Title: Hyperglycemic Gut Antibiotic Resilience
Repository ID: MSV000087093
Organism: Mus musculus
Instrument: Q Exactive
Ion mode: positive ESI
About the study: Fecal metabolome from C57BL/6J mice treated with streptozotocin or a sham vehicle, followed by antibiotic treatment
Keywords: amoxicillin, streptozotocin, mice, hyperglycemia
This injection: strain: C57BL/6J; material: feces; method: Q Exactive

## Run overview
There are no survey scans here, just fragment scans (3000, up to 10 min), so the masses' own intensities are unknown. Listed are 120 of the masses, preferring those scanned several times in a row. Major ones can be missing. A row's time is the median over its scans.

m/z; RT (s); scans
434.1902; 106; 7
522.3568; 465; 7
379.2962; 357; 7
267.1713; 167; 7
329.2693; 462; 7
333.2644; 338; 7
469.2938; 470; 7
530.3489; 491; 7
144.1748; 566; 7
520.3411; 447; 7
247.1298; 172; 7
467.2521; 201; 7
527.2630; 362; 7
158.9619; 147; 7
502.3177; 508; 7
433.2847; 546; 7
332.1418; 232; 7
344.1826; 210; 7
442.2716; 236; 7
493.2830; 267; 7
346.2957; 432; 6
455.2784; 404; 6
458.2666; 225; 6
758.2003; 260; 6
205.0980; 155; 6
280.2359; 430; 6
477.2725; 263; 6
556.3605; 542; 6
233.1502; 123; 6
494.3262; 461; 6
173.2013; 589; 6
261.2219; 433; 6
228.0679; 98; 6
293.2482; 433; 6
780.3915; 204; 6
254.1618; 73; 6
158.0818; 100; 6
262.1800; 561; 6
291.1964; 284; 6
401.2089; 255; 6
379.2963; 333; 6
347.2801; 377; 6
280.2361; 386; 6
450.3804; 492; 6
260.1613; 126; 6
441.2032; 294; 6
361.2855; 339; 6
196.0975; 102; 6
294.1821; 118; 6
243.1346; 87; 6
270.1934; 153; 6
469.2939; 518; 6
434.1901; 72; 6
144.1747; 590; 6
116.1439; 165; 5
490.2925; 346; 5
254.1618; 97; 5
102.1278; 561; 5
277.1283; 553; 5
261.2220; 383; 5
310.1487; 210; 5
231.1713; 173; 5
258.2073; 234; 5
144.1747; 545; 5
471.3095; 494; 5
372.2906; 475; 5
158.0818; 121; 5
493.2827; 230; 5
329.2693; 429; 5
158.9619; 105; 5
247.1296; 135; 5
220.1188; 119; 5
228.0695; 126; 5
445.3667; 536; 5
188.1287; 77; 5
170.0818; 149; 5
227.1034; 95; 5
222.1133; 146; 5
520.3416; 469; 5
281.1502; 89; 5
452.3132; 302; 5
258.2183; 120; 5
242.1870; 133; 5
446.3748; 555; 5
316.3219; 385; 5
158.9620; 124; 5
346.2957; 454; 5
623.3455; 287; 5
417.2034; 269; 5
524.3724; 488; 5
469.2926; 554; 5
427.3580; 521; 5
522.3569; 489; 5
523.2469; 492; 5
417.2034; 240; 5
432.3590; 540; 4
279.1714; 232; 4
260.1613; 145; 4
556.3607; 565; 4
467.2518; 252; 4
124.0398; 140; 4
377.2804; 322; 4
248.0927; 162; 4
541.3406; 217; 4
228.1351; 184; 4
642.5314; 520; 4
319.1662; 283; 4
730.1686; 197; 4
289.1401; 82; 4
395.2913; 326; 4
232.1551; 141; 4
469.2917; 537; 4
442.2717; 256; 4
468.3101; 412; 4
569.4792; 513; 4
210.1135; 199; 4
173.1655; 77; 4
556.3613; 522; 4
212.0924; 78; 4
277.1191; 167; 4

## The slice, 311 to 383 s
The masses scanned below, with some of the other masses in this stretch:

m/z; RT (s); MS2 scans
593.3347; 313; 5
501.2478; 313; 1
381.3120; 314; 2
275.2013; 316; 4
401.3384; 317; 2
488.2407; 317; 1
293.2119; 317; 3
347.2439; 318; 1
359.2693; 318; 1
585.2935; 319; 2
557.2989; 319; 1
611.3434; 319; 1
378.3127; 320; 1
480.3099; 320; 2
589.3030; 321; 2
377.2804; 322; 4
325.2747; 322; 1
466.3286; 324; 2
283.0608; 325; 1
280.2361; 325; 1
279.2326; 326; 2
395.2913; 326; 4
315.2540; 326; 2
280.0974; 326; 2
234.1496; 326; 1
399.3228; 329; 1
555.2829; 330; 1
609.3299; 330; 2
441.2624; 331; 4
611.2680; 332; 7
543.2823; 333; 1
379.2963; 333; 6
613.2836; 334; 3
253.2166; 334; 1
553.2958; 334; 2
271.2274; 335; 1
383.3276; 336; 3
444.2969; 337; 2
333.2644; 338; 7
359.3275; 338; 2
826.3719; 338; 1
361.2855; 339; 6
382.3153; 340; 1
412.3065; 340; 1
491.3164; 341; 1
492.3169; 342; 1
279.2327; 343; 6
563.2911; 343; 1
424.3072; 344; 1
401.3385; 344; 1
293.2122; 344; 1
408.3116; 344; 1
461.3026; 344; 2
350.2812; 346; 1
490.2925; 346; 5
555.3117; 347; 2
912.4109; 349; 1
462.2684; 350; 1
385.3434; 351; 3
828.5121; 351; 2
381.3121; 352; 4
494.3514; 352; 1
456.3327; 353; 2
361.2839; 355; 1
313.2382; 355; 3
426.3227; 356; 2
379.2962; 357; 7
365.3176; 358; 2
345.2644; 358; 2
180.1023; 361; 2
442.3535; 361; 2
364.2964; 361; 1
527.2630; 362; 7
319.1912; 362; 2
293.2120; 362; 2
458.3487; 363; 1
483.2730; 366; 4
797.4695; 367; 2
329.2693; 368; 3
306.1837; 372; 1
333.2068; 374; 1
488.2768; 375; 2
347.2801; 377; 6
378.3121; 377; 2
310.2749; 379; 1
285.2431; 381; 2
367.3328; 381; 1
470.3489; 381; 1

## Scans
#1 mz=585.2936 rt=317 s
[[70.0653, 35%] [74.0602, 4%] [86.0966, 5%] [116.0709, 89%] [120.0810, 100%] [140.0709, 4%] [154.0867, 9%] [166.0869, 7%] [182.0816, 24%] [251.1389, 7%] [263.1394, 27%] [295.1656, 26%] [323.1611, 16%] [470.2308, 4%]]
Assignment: Ion C30H41N4O8+, likely [M+H]+ of C30H40N4O8; structure open. Likely class: Carboxylic acids and derivatives.
Assigned peaks: 323.1611 C16H23N2O5+ | 295.1656 C15H23N2O4+ | 263.1394 C14H19N2O3+ | 251.1389 C13H19N2O3+ | 182.0816 C9H12NO3+ | 166.0869 C9H12NO2+ | 154.0867 C8H12NO2+ | 140.0709 C7H10NO2+ | 120.0810 C8H10N+ | 116.0709 C5H10NO2+ | 86.0966 C5H12N+ | 74.0602 C3H8NO+ | 70.0653 C4H8N+

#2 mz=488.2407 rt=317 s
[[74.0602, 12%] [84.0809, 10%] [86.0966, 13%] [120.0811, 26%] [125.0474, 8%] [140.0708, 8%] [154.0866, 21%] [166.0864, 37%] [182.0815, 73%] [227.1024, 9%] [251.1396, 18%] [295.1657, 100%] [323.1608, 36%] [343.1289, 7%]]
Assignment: Fragments with one fitting formula: 154.0866 C8H12NO2+, 140.0708 C7H10NO2+, 120.0811 C8H10N+, 86.0966 C5H12N+, 84.0809 C5H10N+, 74.0602 C3H8NO+. Often a marker: 120.0811 (phenylalanine immonium); isomers are possible. Ranked ion formulas (unconfirmed): C25H34N3O7+ 0.41. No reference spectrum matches.

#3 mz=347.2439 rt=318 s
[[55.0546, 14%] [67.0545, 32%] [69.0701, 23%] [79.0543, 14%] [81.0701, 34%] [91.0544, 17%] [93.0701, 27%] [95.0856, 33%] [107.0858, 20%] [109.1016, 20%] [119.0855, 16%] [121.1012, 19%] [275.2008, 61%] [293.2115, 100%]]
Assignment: Ion C18H35O6+, likely [M+H]+ of C18H34O6; structure open. Likely class: Fatty Acyls.
Assigned peaks: 293.2115 C18H29O3+ (loss of 3 H2O) | 275.2008 C18H27O2+ | 121.1012 C9H13+ | 119.0855 C9H11+ | 109.1016 C8H13+ | 107.0858 C8H11+ | 95.0856 C7H11+ | 93.0701 C7H9+ | 91.0544 C7H7+ | 81.0701 C6H9+ | 79.0543 C6H7+ | 69.0701 C5H9+ | 67.0545 C5H7+ | 55.0546 C4H7+

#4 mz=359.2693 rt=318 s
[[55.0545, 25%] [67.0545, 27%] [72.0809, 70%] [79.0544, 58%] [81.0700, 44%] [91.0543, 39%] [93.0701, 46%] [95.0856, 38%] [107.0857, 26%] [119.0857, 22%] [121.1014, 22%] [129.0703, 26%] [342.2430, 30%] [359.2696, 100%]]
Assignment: Mass differences fit NH3 to 342.2430. Ranked ion formulas (unconfirmed): C22H35N2O2+ 0.79. The first would be C22H34N2O2 as [M+H]+. Assuming C22H35N2O2+: assigned ions: 342.2430 C22H32NO2+, 129.0703 C10H9+, 121.1014 C9H13+, 119.0857 C9H11+, 107.0857 C8H11+, 95.0856 C7H11+, 93.0701 C7H9+, 91.0543 C7H7+, 81.0700 C6H9+, 79.0544 C6H7+, 72.0809 C4H10N+, 67.0545 C5H7+, 55.0545 C4H7+. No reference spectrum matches.

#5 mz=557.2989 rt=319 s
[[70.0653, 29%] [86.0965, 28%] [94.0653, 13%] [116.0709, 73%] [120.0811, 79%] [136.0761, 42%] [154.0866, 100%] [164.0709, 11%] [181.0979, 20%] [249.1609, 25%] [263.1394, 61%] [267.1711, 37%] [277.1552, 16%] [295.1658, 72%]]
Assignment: Ion C29H41N4O7+, likely [M+H]+ of C29H40N4O7; structure open.
Assigned peaks: 295.1658 C15H23N2O4+ | 277.1552 C15H21N2O3+ | 267.1711 C14H23N2O3+ | 263.1394 C14H19N2O3+ | 249.1609 C14H21N2O2+ | 181.0979 C9H13N2O2+ | 164.0709 C9H10NO2+ | 154.0866 C8H12NO2+ | 136.0761 C8H10NO+ | 120.0811 C8H10N+ | 116.0709 C5H10NO2+ | 94.0653 C6H8N+ | 86.0965 C5H12N+ | 70.0653 C4H8N+

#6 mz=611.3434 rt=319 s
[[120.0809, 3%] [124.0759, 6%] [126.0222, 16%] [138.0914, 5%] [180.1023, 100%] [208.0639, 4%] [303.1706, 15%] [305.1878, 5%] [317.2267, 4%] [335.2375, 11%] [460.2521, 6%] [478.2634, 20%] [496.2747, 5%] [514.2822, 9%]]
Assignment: Fragments with one fitting formula: 138.0914 C8H12NO+, 124.0759 C7H10NO+. No formula scored well. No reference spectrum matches.

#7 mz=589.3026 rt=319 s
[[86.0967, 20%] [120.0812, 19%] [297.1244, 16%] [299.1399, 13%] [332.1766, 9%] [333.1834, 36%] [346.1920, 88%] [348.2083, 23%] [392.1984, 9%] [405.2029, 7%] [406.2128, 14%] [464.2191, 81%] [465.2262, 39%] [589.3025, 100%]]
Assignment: Ion C33H41N4O6+, likely [M+H]+ of C33H40N4O6; structure open. Likely class: Tetrapyrroles and derivatives.
Candidates for C33H40N4O6 [M+H]+, with the chance of each: CC=C1C(=CC2=NC(=Cc3[nH]c(CC4NC(=O)C(CC)=C4C)c(C)c3CCC(=O)O)C(CCC(=O)O)=C2C)NC(=O)C1C (in silico) (0.10) | none of these (0.90)
Assigned peaks: 589.3025 C33H41N4O6+ precursor | 464.2191 C26H30N3O5+ | 406.2128 C24H28N3O3+ | 405.2029 C21H29N2O6+ | 392.1984 C23H26N3O3+ | 348.2083 C22H26N3O+ | 346.1920 C22H24N3O+ | 333.1834 C21H23N3O+• | 332.1766 C21H22N3O+ | 299.1399 C17H19N2O3+ | 297.1244 C17H17N2O3+ | 120.0812 C8H10N+ | 86.0967 C5H12N+

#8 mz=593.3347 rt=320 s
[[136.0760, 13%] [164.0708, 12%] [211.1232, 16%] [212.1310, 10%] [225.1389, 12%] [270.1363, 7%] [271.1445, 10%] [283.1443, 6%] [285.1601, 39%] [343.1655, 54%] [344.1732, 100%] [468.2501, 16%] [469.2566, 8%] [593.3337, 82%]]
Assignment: Ion C33H45N4O6+, likely [M+H]+ of C33H44N4O6; structure open. Likely class: Tetrapyrroles and derivatives.
Candidates for C33H44N4O6 [M+H]+, with the chance of each: CCC1=C(C)C(CC2=NC(=Cc3[nH]c(CC4NC(=O)C(C)C4CC)c(C)c3CCC(=O)O)C(CCC(=O)O)=C2C)NC1=O (in silico) (0.17) | none of these (0.83)
Assigned peaks: 593.3337 C33H45N4O6+ precursor | 468.2501 C26H34N3O5+ | 344.1732 C19H24N2O4+• | 343.1655 C19H23N2O4+ | 285.1601 C17H21N2O2+ | 283.1443 C17H19N2O2+ | 271.1445 C16H19N2O2+ | 225.1389 C15H17N2+ | 211.1232 C14H15N2+ | 164.0708 C9H10NO2+ | 136.0760 C8H10NO+

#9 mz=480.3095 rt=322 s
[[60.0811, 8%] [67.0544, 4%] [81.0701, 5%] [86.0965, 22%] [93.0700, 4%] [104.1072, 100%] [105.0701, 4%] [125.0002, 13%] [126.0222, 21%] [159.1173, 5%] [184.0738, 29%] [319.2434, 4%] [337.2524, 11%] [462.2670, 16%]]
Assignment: Probably LPC 15:1, C23H46NO7P, as [M+H]+.
Assigned peaks: 184.0738 C5H15NO4P+ | 159.1173 C12H15+ | 125.0002 C2H6O4P+ | 105.0701 C8H9+ | 104.1072 C5H14NO+ | 86.0965 C5H12N+ | 81.0701 C6H9+ | 67.0544 C5H7+ | 60.0811 C3H10N+

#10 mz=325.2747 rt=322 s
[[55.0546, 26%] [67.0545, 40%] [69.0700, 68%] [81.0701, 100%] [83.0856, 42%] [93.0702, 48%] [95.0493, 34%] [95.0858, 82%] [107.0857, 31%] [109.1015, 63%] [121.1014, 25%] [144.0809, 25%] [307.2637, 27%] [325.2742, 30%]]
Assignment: Mass differences fit H2O to 307.2637. Fragments with one fitting formula: 121.1014 C9H13+, 109.1015 C8H13+, 107.0857 C8H11+, 95.0858 C7H11+, 95.0493 C6H7O+, 93.0702 C7H9+, 83.0856 C6H11+, 81.0701 C6H9+, 69.0700 C5H9+, 67.0545 C5H7+, 55.0546 C4H7+. No formula scored well. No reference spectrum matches.

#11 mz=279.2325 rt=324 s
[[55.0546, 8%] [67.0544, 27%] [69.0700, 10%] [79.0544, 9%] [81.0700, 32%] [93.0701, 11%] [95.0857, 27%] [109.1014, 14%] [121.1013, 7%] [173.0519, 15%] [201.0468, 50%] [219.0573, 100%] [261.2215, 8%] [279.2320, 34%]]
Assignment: The ion is C18H31O2+.

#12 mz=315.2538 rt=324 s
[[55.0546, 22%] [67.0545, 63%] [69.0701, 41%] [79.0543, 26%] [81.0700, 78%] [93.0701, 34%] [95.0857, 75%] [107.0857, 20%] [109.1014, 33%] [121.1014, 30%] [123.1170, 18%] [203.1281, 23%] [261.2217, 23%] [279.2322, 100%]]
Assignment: A weak lead: FA 18:1;O2, C18H34O4, [M+H]+.
Assigned peaks: 279.2322 C18H31O2+ (loss of 2 H2O) | 261.2217 C18H29O+ (loss of 3 H2O) | 203.1281 C10H19O4+ | 123.1170 C9H15+ | 121.1014 C9H13+ | 109.1014 C8H13+ | 107.0857 C8H11+ | 95.0857 C7H11+ | 93.0701 C7H9+ | 81.0700 C6H9+ | 79.0543 C6H7+ | 69.0701 C5H9+ | 67.0545 C5H7+ | 55.0546 C4H7+

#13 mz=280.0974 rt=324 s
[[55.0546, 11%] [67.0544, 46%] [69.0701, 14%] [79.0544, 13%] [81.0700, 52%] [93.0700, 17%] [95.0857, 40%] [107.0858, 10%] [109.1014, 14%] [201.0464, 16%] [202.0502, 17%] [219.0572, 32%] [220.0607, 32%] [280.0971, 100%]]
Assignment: Mass differences fit C6H6 to 202.0502. Fragments with one fitting formula: 95.0857 C7H11+, 93.0700 C7H9+, 81.0700 C6H9+, 79.0544 C6H7+, 69.0701 C5H9+, 67.0544 C5H7+, 55.0546 C4H7+. Ranked ion formulas (unconfirmed): C17H14NO3+ 0.48. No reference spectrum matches.

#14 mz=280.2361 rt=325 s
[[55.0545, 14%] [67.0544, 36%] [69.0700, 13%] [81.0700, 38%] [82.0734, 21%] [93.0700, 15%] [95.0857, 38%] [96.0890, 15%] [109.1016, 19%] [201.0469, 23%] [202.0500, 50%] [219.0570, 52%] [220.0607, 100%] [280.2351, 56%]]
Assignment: Tentative composition C18H31O2+. What was isolated is the M+1 isotope of that ion.

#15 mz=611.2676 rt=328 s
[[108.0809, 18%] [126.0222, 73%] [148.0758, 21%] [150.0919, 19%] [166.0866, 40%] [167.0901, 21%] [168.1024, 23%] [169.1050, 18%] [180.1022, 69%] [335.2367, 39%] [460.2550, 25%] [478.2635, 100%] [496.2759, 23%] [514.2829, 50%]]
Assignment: Ion C26H47N2O10S2+, likely [M+NH4]+ of C26H43NO10S2; structure open.
Candidates for C26H43NO10S2 [M+NH4]+, with the chance of each: CC(CCC(=O)NCCS(=O)(=O)O)C1CCC2C3C(=O)CC4CC(OS(=O)(=O)O)CCC4(C)C3CC(O)C12C (in silico) (0.06) | CC(CCC(=O)NCCS(=O)(=O)O)C1CCC2C3C(OS(=O)(=O)O)CC4CC(=O)CCC4(C)C3CC(O)C12C (in silico) (0.04) | none of these (0.90)
Assigned peaks: 514.2829 C26H44NO7S+ (loss of H3NO3S) | 496.2759 C23H46NO6S2+ | 180.1022 C10H14NO2+ | 169.1050 C10H17S+ | 168.1024 C9H14NO2+ | 167.0901 C10H15S+ | 166.0866 C9H12NO2+ | 150.0919 C9H12NO+ | 148.0758 C9H10NO+ | 126.0222 C2H8NO3S+ | 108.0809 C7H10N+

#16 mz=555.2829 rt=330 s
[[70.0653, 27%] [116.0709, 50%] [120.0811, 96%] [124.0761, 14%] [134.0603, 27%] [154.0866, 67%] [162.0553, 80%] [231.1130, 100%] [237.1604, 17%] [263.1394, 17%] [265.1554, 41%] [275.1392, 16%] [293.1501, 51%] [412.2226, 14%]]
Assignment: Tentative composition C29H39N4O7+.
Assigned peaks: 412.2226 C23H30N3O4+ | 293.1501 C15H21N2O4+ | 275.1392 C15H19N2O3+ | 265.1554 C14H21N2O3+ | 263.1394 C14H19N2O3+ | 237.1604 C13H21N2O2+ | 231.1130 C13H15N2O2+ | 162.0553 C9H8NO2+ | 154.0866 C8H12NO2+ | 134.0603 C8H8NO+ | 124.0761 C7H10NO+ | 120.0811 C8H10N+ | 116.0709 C5H10NO2+ | 70.0653 C4H8N+

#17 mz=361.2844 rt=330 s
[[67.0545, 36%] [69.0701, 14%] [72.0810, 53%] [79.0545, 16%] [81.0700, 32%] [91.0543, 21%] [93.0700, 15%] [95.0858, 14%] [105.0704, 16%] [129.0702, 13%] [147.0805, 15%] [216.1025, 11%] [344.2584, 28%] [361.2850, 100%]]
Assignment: Tentative composition C22H37N2O2+.
Assigned peaks: 361.2850 C22H37N2O2+ precursor | 344.2584 C22H34NO2+ (loss of NH3) | 147.0805 C10H11O+ | 129.0702 C10H9+ | 105.0704 C8H9+ | 95.0858 C7H11+ | 93.0700 C7H9+ | 91.0543 C7H7+ | 81.0700 C6H9+ | 79.0545 C6H7+ | 72.0810 C4H10N+ | 69.0701 C5H9+ | 67.0545 C5H7+

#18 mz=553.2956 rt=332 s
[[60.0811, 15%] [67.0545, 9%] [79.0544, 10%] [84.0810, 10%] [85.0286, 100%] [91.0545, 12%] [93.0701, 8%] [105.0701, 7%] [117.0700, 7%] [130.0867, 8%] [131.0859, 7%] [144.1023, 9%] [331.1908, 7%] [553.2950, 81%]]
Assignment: Ranked ion formulas (unconfirmed): C28H45N2O7S+ 0.59. Assuming C28H45N2O7S+: assigned ions: 331.1908 C20H27O4+, 144.1023 C7H14NO2+, 131.0859 C10H11+, 130.0867 C6H12NO2+, 117.0700 C9H9+, 105.0701 C8H9+, 93.0701 C7H9+, 91.0545 C7H7+, 85.0286 C4H5O2+, 84.0810 C5H10N+, 79.0544 C6H7+, 67.0545 C5H7+, 60.0811 C3H10N+. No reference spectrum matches.

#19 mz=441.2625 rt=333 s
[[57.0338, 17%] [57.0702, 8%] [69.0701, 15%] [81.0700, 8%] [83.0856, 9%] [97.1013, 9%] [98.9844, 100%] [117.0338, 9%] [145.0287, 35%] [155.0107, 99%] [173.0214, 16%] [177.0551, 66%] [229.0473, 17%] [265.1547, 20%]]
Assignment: Probably LPG O-14:1, C20H41O8P, as [M+H]+.
Assigned peaks: 229.0473 C6H14O7P+ | 177.0551 C10H9O3+ | 173.0214 C3H10O6P+ | 155.0107 C3H8O5P+ | 145.0287 C9H5O2+ | 117.0338 C8H5O+ | 98.9844 H4O4P+ | 97.1013 C7H13+ | 83.0856 C6H11+ | 81.0700 C6H9+ | 69.0701 C5H9+ | 57.0702 C4H9+ | 57.0338 C3H5O+

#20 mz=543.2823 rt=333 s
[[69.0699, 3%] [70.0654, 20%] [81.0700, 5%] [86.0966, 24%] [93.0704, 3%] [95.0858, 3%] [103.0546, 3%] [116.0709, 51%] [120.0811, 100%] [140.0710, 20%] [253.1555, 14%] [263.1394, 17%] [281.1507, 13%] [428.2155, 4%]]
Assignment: Fragments with one fitting formula: 140.0710 C7H10NO2+, 120.0811 C8H10N+, 116.0709 C5H10NO2+, 86.0966 C5H12N+, 70.0654 C4H8N+. Often a marker: 120.0811 (phenylalanine immonium), 70.0654 (proline immonium); isomers are possible. Ranked ion formulas (unconfirmed): C28H39N4O7+ 0.18. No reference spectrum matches.

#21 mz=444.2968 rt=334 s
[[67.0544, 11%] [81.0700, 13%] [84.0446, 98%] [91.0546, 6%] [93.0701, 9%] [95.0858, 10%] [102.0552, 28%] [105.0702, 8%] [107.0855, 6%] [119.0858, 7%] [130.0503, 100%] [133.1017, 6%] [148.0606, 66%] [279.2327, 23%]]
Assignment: Tentatively 2-(17-carboxyheptadecanoylamino)pentanedioic acid, O=C(O)CCCCCCCCCCCCCCCCC(=O)NC(CCC(=O)O)C(=O)O or a related isomer (C23H41NO7, [M+H]+). Likely class: Carboxylic acids and derivatives.
Candidates for C23H41NO7 [M+H]+, with the chance of each: 2-(17-carboxyheptadecanoylamino)pentanedioic acid, O=C(O)CCCCCCCCCCCCCCCCC(=O)NC(CCC(=O)O)C(=O)O (0.17) | O=C(O)CCC(NC(=O)CCCCCCCC1OC1CCCCCCCCO)C(=O)O (in silico) (0.05) | CCCCCCC(O)CC1OC1CCCCCCCC(=O)NC(CCC(=O)O)C(=O)O (in silico) (0.04) | none of these (0.74)
Assigned peaks: 279.2327 C18H31O2+ | 148.0606 C5H10NO4+ | 133.1017 C10H13+ | 130.0503 C5H8NO3+ | 119.0858 C9H11+ | 107.0855 C8H11+ | 105.0702 C8H9+ | 102.0552 C4H8NO2+ | 95.0858 C7H11+ | 93.0701 C7H9+ | 91.0546 C7H7+ | 84.0446 C4H6NO+ | 81.0700 C6H9+ | 67.0544 C5H7+

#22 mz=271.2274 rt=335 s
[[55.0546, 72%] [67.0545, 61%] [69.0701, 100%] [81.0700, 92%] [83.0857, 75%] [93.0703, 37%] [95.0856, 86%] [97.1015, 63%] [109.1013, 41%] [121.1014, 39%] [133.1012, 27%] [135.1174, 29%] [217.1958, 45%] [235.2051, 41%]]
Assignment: The ion is C16H31O3+. Likely class: Fatty Acyls.
Assigned peaks: 235.2051 C16H27O+ (loss of 2 H2O) | 217.1958 C16H25+ (loss of 3 H2O) | 135.1174 C10H15+ | 133.1012 C10H13+ | 121.1014 C9H13+ | 109.1013 C8H13+ | 97.1015 C7H13+ | 95.0856 C7H11+ | 93.0703 C7H9+ | 83.0857 C6H11+ | 81.0700 C6H9+ | 69.0701 C5H9+ | 67.0545 C5H7+ | 55.0546 C4H7+

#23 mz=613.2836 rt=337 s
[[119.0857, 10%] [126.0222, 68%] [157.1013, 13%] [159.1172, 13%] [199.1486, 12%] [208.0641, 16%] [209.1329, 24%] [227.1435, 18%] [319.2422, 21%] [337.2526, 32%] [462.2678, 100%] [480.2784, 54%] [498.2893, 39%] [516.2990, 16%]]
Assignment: The ion is C26H49N2O10S2+. Likely class: Steroids and steroid derivatives.
Assigned peaks: 516.2990 C26H46NO7S+ (loss of H3NO3S) | 227.1435 C16H19O+ | 208.0641 C7H14NO4S+ | 199.1486 C15H19+ | 159.1172 C12H15+ | 157.1013 C12H13+ | 126.0222 C2H8NO3S+ | 119.0857 C9H11+

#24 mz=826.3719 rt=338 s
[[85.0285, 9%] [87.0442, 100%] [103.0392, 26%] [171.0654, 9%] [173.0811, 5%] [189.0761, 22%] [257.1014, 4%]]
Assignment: Fragments with one fitting formula: 103.0392 C4H7O3+, 87.0442 C4H7O2+, 85.0285 C4H5O2+. No formula scored well. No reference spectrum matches.

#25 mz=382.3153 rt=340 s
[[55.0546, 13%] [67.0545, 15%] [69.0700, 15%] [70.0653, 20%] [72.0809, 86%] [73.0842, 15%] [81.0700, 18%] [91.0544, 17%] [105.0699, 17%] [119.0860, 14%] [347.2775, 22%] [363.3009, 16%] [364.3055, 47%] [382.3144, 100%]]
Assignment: The ion is C22H41N2O3+. What was isolated is the M+1 isotope of that ion.

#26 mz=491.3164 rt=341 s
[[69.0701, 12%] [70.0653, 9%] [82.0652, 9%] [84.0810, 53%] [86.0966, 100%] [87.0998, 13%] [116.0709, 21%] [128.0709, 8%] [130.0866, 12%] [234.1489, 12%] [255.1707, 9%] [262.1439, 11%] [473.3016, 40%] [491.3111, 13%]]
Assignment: Fragments with one fitting formula: 130.0866 C6H12NO2+, 128.0709 C6H10NO2+, 116.0709 C5H10NO2+, 86.0966 C5H12N+, 84.0810 C5H10N+, 82.0652 C5H8N+, 70.0653 C4H8N+, 69.0701 C5H9+. Often a marker: 86.0966 (leucine or isoleucine immonium), 84.0810 (lysine or pipecolate immonium); isomers are possible. No formula scored well. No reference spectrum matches.

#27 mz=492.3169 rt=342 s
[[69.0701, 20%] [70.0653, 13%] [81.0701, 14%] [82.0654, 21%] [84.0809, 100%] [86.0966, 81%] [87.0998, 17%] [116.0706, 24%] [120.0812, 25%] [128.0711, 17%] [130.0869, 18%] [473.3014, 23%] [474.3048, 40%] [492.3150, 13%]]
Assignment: Tentative composition C24H46NO9+. The call may need more than this one scan.
Assigned peaks: 492.3150 C24H46NO9+ precursor | 81.0701 C6H9+ | 69.0701 C5H9+

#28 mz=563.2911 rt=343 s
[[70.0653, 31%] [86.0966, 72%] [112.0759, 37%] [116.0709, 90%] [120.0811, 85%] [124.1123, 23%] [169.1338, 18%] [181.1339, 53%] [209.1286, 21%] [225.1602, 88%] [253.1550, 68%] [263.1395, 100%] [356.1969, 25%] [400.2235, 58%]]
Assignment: Ion C28H43N4O6S+, likely [M+H]+ of C28H42N4O6S; structure open.
Assigned peaks: 400.2235 C22H30N3O4+ | 356.1969 C20H26N3O3+ | 263.1395 C14H19N2O3+ | 253.1550 C13H21N2O3+ | 225.1602 C12H21N2O2+ | 209.1286 C11H17N2O2+ | 181.1339 C10H17N2O+ | 169.1338 C9H17N2O+ | 124.1123 C8H14N+ | 120.0811 C8H10N+ | 116.0709 C5H10NO2+ | 112.0759 C6H10NO+ | 86.0966 C5H12N+ | 70.0653 C4H8N+

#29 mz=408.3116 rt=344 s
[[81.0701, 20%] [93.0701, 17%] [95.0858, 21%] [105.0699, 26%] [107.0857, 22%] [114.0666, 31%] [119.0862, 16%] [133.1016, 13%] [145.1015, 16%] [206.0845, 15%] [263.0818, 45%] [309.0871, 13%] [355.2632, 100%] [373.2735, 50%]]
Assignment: Ion C24H42NO4+, likely [M+NH4]+ of C24H38O4; structure open. Likely class: Steroids and steroid derivatives.
Candidates for C24H38O4 [M+NH4]+, with the chance of each: Apocholic acid, CC(CCC(=O)O)C1CCC2=C3CCC4CC(O)CCC4(C)C3CC(O)C21C (0.45) | 7alpha,12alpha-Dihydroxy-5beta-chol-2-en-24-oic Acid, CC(CCC(=O)O)C1CCC2C3C(O)CC4CC=CCC4(C)C3CC(O)C12C (0.07) | none of these (0.48)
Assigned peaks: 373.2735 C24H37O3+ (loss of H2O + NH3) | 355.2632 C24H35O2+ (loss of 2 H2O + NH3) | 145.1015 C11H13+ | 133.1016 C10H13+ | 119.0862 C9H11+ | 107.0857 C8H11+ | 105.0699 C8H9+ | 95.0858 C7H11+ | 93.0701 C7H9+ | 81.0701 C6H9+

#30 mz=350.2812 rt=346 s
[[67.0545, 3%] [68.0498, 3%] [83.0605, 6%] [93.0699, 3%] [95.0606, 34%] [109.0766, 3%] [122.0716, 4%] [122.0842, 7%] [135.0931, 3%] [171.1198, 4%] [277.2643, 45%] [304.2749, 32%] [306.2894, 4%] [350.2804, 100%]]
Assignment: Ion C20H36N3O2+, likely [M+H]+ of C20H35N3O2; structure open. Likely class: Carboxylic acids and derivatives.
Assigned peaks: 350.2804 C20H36N3O2+ precursor | 304.2749 C19H34N3+ (loss of CH2O2) | 277.2643 C18H33N2+ (loss of C2H3NO2) | 122.0842 C7H10N2+• | 122.0716 C6H8N3+ | 109.0766 C6H9N2+ | 95.0606 C5H7N2+ | 93.0699 C7H9+ | 83.0605 C4H7N2+ | 68.0498 C4H6N+ | 67.0545 C5H7+

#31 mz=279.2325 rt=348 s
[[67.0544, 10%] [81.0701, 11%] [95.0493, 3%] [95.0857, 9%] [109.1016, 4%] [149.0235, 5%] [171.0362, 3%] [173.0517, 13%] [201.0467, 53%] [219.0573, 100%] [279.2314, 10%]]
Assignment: The ion is C18H31O2+.

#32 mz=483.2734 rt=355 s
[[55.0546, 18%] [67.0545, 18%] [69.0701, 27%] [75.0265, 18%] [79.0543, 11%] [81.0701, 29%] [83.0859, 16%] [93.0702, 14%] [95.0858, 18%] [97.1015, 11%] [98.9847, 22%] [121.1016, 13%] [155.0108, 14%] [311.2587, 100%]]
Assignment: Ion C22H44O9P+, likely [M+H]+ of C22H43O9P; structure open. Likely class: Glycerophospholipids.
Assigned peaks: 311.2587 C19H35O3+ | 155.0108 C3H8O5P+ | 121.1016 C9H13+ | 98.9847 H4O4P+ | 97.1015 C7H13+ | 95.0858 C7H11+ | 93.0702 C7H9+ | 83.0859 C6H11+ | 81.0701 C6H9+ | 79.0543 C6H7+ | 69.0701 C5H9+ | 67.0545 C5H7+ | 55.0546 C4H7+

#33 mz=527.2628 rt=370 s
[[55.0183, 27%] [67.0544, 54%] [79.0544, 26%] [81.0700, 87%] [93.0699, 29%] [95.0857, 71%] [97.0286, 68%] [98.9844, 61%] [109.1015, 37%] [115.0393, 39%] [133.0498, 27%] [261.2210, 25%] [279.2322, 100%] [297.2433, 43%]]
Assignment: Ranked ion formulas (unconfirmed): C23H44O11P+ 0.67; C28H40NaO8+ 0.24. The first would be C23H43O11P as [M+H]+. Assuming C23H44O11P+: peaks explained: 297.2433 C18H33O3+, 279.2322 C18H31O2+, 261.2210 C18H29O+, 133.0498 C5H9O4+, 115.0393 C5H7O3+, 109.1015 C8H13+, 98.9844 H4O4P+, 97.0286 C5H5O2+, 95.0857 C7H11+, 93.0699 C7H9+, 81.0700 C6H9+, 79.0544 C6H7+, 67.0544 C5H7+, 55.0183 C3H3O+. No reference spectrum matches.

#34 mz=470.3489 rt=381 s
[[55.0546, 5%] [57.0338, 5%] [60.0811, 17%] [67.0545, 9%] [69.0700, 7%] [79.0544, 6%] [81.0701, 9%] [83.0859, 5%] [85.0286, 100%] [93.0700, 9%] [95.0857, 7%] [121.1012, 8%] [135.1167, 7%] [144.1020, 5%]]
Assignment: acylcarnitine; CAR 19:2;O2; C26H47NO6; [M+H]+.
Assigned peaks: 144.1020 C7H14NO2+ | 135.1167 C10H15+ | 121.1012 C9H13+ | 95.0857 C7H11+ | 93.0700 C7H9+ | 85.0286 C4H5O2+ | 83.0859 C6H11+ | 81.0701 C6H9+ | 79.0544 C6H7+ | 69.0700 C5H9+ | 67.0545 C5H7+ | 60.0811 C3H10N+ | 57.0338 C3H5O+ | 55.0546 C4H7+

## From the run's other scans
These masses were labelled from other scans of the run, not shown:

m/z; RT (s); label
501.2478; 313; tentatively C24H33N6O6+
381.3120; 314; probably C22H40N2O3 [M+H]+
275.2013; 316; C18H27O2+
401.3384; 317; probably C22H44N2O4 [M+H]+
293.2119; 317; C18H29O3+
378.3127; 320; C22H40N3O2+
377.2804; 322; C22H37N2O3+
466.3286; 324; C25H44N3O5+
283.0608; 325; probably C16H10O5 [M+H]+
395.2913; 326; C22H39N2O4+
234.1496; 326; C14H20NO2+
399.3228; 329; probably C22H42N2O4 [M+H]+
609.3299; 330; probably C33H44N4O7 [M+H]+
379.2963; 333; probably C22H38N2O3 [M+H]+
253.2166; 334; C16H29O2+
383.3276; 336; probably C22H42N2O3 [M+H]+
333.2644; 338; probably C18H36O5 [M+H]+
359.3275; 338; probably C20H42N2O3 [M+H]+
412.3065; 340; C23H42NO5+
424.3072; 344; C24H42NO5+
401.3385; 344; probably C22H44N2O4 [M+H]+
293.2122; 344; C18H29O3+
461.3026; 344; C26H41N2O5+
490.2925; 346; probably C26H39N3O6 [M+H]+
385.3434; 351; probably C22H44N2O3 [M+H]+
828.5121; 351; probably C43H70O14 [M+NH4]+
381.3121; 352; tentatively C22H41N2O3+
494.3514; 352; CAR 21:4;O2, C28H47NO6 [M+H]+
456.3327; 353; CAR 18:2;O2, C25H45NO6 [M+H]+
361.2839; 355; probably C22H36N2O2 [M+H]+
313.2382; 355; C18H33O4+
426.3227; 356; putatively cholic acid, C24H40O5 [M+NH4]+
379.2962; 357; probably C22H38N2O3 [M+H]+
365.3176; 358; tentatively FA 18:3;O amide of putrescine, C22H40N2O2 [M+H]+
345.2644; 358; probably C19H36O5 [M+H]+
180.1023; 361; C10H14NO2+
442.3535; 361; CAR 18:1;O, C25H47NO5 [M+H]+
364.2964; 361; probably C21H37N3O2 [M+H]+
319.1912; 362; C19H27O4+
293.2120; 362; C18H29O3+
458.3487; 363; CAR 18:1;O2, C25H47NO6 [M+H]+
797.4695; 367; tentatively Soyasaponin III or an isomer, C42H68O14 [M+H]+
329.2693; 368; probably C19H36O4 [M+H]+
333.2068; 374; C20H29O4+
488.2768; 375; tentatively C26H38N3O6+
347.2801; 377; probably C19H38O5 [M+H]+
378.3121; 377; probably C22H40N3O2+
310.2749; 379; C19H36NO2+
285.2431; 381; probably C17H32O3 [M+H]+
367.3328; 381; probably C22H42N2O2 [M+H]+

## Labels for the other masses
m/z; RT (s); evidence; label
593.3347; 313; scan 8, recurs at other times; probably C33H44N4O6 [M+H]+ (perhaps background, or a peak's tail)
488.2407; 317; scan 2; unassigned
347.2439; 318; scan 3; probably C18H34O6 [M+H]+
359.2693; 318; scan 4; unassigned
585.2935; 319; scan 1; probably C30H40N4O8 [M+H]+
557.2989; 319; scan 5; probably C29H40N4O7 [M+H]+
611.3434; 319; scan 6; unassigned
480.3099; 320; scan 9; likely LPC 15:1, C23H46NO7P [M+H]+
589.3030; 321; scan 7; probably C33H40N4O6 [M+H]+
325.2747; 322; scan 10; unassigned
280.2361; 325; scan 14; perhaps an isotope peak of C18H31O2+
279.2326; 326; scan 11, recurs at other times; probably C18H31O2+ (perhaps background, or a peak's tail)
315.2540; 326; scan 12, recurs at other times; tentatively FA 18:1;O2, C18H34O4 [M+H]+ (perhaps background, or a peak's tail)
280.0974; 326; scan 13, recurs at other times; unassigned (perhaps background, or a peak's tail)
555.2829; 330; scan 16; tentatively C29H39N4O7+
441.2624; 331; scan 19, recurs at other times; likely LPG O-14:1, C20H41O8P [M+H]+ (perhaps background, or a peak's tail)
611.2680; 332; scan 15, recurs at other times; probably C26H43NO10S2 [M+NH4]+ (perhaps background, or a peak's tail)
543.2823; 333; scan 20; unassigned
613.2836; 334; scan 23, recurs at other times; C26H49N2O10S2+ (perhaps background, or a peak's tail)
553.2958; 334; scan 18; unassigned
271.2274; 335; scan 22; C16H31O3+
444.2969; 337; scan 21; tentatively 2-(17-carboxyheptadecanoylamino)pentanedioic acid or an isomer, C23H41NO7 [M+H]+
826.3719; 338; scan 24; unassigned
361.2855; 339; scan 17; tentatively C22H37N2O2+
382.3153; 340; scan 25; perhaps an isotope peak of C22H41N2O3+
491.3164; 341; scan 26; unassigned
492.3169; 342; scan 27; tentatively C24H46NO9+
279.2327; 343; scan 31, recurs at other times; probably C18H31O2+ (perhaps background, or a peak's tail)
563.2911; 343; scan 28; probably C28H42N4O6S [M+H]+
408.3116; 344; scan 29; probably C24H38O4 [M+NH4]+
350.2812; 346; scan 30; probably C20H35N3O2 [M+H]+
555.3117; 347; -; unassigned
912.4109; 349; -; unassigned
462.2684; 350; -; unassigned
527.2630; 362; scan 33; unassigned
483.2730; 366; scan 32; probably C22H43O9P [M+H]+
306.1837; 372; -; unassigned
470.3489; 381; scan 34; CAR 19:2;O2, C26H47NO6 [M+H]+